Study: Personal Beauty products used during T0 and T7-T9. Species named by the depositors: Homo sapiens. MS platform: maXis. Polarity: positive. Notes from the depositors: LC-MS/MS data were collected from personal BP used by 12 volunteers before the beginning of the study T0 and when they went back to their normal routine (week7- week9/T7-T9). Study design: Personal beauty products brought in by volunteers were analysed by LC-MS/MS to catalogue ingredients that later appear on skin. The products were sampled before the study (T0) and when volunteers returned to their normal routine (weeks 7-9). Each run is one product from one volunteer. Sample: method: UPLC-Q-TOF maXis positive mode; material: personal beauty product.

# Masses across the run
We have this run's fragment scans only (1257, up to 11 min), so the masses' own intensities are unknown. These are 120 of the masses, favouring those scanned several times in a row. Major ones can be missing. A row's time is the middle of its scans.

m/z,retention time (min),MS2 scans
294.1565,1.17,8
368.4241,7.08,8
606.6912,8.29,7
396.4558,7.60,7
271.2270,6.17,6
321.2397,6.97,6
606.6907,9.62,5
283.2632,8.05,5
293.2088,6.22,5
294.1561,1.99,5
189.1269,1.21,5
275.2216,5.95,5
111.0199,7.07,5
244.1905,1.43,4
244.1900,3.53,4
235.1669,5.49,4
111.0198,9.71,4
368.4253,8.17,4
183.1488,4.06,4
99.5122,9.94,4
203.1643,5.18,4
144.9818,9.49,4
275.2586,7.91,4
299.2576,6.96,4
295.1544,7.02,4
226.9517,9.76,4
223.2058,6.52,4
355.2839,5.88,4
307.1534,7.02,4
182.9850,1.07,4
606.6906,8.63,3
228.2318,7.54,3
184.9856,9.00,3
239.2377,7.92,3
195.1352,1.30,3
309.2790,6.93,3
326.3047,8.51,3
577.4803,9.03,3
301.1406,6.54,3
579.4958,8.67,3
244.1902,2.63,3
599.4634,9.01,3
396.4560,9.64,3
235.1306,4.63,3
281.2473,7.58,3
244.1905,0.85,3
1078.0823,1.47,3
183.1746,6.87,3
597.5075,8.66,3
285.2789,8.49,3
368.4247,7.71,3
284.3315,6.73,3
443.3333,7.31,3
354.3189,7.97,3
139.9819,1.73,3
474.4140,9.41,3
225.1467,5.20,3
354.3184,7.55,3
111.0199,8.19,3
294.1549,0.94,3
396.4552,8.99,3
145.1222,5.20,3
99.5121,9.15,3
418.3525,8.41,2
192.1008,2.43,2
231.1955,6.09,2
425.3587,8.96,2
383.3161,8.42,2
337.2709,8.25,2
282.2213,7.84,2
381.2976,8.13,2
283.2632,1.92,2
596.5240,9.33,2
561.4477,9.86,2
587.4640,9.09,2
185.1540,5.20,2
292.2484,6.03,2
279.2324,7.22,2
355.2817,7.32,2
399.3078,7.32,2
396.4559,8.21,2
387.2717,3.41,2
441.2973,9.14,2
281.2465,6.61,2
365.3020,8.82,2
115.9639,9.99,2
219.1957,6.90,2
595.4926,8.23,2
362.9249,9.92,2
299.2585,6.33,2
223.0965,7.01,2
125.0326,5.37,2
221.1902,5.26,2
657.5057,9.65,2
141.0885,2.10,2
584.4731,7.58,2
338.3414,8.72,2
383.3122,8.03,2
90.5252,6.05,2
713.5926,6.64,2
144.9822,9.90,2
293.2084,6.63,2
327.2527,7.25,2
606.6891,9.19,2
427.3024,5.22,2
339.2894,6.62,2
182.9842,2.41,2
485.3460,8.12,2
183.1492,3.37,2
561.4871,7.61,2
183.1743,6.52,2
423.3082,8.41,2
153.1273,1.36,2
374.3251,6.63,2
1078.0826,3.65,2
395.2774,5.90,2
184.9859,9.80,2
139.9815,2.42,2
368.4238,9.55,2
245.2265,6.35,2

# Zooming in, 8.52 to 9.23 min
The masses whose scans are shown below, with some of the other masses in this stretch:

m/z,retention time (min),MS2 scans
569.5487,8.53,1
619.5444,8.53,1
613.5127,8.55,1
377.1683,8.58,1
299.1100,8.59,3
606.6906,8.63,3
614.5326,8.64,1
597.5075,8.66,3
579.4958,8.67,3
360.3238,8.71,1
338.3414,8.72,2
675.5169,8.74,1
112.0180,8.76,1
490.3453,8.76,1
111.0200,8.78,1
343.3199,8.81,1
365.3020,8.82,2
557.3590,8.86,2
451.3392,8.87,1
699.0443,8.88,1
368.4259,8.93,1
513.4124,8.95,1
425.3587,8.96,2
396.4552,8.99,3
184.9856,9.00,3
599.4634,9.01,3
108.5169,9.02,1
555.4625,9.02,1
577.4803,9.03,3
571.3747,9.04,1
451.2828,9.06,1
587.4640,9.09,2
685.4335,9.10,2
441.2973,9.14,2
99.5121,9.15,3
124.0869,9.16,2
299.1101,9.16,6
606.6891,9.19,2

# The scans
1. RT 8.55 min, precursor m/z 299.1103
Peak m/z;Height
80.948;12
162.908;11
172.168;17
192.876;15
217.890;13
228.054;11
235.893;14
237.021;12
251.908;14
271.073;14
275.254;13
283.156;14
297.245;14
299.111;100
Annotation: Best ion formula, uncertain: C12H20NaO7+. Another ion of the same compound would help confirm this.

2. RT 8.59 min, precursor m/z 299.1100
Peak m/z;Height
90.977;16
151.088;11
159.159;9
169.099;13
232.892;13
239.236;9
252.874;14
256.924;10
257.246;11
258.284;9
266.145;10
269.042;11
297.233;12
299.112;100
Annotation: Best ion formula, uncertain: C12H20NaO7+. Another ion of the same compound would help confirm this.

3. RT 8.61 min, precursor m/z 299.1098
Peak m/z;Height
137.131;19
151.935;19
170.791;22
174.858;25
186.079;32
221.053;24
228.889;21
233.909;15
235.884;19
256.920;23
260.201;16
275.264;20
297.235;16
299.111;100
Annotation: Best ion formula, uncertain: C12H20NaO7+. Another ion of the same compound would help confirm this. Much of the strong signal is not assigned to this ion.

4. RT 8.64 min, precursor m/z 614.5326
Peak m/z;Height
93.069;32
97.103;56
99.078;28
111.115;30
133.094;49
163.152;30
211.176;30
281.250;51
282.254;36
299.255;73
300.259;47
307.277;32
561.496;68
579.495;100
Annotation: Mass differences fit H2O + NH3 to 579.495. By mass alone: 111.115 C8H15+.

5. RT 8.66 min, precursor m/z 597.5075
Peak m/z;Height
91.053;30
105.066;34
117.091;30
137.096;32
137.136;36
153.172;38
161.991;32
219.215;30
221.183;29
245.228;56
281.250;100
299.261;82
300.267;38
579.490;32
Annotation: Best ion formula, uncertain: C36H69O6+. A better scan would help confirm this. Much of the strong signal is not assigned to this ion.

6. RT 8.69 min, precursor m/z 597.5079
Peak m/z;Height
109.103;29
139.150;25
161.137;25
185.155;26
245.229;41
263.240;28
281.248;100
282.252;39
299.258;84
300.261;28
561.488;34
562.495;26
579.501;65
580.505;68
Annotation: Best ion formula, uncertain: C36H69O6+.
Fragment ions:
  281.248: C18H33O2+
  299.258: C18H35O3+
  561.488: C36H65O4+ (loss of 2 H2O)
  579.501: C36H67O5+ (loss of H2O)

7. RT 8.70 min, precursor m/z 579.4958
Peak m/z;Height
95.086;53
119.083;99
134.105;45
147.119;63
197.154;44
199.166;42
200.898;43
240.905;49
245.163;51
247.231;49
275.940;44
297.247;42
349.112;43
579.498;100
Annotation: Best ion formula, uncertain: C36H67O5+. Another ion of the same compound would help confirm this. Much of the strong signal is not assigned to this ion.

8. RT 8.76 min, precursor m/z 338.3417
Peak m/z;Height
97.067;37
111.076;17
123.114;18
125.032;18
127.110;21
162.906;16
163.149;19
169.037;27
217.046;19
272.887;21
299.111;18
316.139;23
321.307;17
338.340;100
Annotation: Best ion formula, uncertain: C22H44NO+. A better scan would help confirm this. Much of the strong signal is not assigned to this ion.

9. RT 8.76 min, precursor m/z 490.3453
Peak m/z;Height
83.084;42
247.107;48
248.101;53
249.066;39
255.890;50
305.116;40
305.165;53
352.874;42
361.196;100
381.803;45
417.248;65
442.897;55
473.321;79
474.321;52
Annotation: Candidate ion formulas, none certain: C24H48N3O7+, score 0.12.

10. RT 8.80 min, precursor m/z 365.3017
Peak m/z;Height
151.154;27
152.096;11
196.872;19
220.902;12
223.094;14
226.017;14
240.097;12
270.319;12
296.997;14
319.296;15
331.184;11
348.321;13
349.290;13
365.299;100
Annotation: Best ion formula, uncertain: C21H42NaO3+. Another ion of the same compound would help confirm this. Much of the strong signal is not assigned to this ion.

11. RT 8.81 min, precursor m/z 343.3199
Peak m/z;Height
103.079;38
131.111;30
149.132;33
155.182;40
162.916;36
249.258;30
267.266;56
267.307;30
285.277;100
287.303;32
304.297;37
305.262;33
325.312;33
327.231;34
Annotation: Best ion formula, uncertain: C21H43O3+. Much of the strong signal is not assigned to this ion.

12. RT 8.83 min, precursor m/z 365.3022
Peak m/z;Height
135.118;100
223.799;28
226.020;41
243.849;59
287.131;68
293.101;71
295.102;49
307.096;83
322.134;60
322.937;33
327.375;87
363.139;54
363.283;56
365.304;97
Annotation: Best ion formula, uncertain: C21H42NaO3+. Another ion of the same compound would help confirm this. Much of the strong signal is not assigned to this ion.

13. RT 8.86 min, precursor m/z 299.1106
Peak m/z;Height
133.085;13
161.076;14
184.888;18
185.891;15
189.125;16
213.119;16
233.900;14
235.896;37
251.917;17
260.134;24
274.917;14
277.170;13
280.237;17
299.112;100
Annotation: Best ion formula, uncertain: C12H20NaO7+. A better scan would help confirm this. Much of the strong signal is not assigned to this ion.

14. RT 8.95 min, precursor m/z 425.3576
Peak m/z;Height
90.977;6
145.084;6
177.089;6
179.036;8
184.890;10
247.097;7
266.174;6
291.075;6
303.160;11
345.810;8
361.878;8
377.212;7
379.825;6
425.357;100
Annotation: Best ion formula, uncertain: C24H50NaO4+. Another ion of the same compound would help confirm this.

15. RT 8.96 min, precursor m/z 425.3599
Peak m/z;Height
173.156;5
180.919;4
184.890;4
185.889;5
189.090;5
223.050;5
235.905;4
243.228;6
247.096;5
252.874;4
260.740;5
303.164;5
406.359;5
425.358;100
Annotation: Best ion formula, uncertain: C24H50NaO4+. Another ion of the same compound would help confirm this.

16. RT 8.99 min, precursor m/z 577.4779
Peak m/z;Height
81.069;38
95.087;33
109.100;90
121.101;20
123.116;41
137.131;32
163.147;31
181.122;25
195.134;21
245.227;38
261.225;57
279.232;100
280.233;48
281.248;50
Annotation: Unassigned.

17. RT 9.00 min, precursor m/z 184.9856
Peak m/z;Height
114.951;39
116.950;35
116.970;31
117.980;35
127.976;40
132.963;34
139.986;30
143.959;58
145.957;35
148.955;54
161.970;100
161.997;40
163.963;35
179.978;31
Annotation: Reads as inorganic or metal-containing ion. A better scan would help confirm this.

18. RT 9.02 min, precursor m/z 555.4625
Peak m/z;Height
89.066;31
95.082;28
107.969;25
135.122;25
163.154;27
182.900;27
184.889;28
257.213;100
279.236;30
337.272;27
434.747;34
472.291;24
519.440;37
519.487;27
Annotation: Best ion formula, uncertain: C33H63O6+. Much of the strong signal is not assigned to this ion.

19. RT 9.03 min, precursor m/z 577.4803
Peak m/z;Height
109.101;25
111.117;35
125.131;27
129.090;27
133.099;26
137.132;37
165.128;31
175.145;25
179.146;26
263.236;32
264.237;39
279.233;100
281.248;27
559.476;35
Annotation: Best ion formula, uncertain: C36H65O5+.
Fragment ions:
  109.101: C8H13+
  111.117: C8H15+
  125.131: C9H17+
  129.090: C7H13O2+
  137.132: C10H17+
  165.128: C11H17O+
  263.236: C18H31O+
  279.233: C18H31O2+
  281.248: C18H33O2+
  559.476: C36H63O4+ (loss of H2O)

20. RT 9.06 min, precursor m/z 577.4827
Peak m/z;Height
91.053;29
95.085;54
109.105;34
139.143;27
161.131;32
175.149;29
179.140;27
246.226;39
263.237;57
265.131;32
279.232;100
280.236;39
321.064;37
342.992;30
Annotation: Best ion formula, uncertain: C36H65O5+. Much of the strong signal is not assigned to this ion.

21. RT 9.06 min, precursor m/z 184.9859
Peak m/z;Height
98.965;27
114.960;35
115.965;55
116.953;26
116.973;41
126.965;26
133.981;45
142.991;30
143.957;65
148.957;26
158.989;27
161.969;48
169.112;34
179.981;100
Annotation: Reads as inorganic or metal-containing ion. A better scan would help confirm this.

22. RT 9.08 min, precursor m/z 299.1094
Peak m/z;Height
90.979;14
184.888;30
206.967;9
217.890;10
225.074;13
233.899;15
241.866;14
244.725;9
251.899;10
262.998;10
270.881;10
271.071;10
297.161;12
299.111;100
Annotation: Best ion formula, uncertain: C12H20NaO7+.

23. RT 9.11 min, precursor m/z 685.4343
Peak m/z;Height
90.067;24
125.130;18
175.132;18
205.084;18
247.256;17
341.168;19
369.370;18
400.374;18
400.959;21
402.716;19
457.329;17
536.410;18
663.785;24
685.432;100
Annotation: Best ion formula, uncertain: C42H63NaO4P+. Another ion of the same compound would help confirm this.

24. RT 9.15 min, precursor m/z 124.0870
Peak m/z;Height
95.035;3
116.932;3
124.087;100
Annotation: Best ion formula, uncertain: C6H10N3+. A better scan would help confirm this.

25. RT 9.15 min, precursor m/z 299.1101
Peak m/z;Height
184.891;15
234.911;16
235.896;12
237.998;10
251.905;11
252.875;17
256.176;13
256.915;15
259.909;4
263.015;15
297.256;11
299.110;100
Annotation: Best ion formula, uncertain: C12H20NaO7+. Another ion of the same compound would help confirm this.

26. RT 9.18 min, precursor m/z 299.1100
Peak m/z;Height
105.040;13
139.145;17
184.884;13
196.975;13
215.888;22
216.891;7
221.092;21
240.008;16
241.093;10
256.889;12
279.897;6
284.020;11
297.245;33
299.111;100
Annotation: Best ion formula, uncertain: C12H20NaO7+. Another ion of the same compound would help confirm this. Much of the strong signal is not assigned to this ion.

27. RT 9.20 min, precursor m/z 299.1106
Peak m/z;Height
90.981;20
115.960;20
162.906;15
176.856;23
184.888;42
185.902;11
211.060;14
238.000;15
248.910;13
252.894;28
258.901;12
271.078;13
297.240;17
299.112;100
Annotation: The ion is C12H20NaO7+. Another ion of the same compound would help confirm this. Much of the strong signal is not assigned to this ion.

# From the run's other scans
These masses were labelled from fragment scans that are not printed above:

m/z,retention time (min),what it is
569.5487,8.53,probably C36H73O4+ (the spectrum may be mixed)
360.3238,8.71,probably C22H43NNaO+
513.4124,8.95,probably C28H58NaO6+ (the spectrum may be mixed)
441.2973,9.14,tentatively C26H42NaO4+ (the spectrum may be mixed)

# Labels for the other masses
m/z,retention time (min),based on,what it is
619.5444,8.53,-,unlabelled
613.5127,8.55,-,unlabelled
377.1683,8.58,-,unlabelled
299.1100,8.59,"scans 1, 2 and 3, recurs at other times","tentatively C12H20NaO7+ (perhaps background, or a peak's tail)"
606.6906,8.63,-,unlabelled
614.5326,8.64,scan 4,unlabelled
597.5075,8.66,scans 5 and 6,tentatively C36H69O6+ (the spectrum may be mixed)
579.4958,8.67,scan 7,tentatively C36H67O5+ (the spectrum may be mixed)
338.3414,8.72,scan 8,tentatively C22H44NO+ (the spectrum may be mixed)
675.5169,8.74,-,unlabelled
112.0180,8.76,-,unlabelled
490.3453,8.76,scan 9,unlabelled
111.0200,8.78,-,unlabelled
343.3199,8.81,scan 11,tentatively C21H43O3+ (the spectrum may be mixed)
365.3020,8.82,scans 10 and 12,tentatively C21H42NaO3+ (the spectrum may be mixed)
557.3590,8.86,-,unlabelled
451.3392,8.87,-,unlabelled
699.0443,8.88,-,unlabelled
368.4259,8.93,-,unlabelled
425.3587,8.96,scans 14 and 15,tentatively C24H50NaO4+
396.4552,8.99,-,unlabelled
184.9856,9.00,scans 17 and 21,probably an inorganic or metal-containing ion
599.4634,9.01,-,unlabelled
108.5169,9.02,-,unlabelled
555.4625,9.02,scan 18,tentatively C33H63O6+ (the spectrum may be mixed)
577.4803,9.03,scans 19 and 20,tentatively C36H65O5+
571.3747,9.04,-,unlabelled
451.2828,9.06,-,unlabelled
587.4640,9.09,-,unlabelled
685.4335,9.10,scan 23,tentatively C42H63NaO4P+
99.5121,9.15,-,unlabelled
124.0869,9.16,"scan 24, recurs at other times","tentatively C6H10N3+ (perhaps background, or a peak's tail)"
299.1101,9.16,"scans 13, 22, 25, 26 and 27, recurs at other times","tentatively C12H20NaO7+ (the spectrum may be mixed) (perhaps background, or a peak's tail)"
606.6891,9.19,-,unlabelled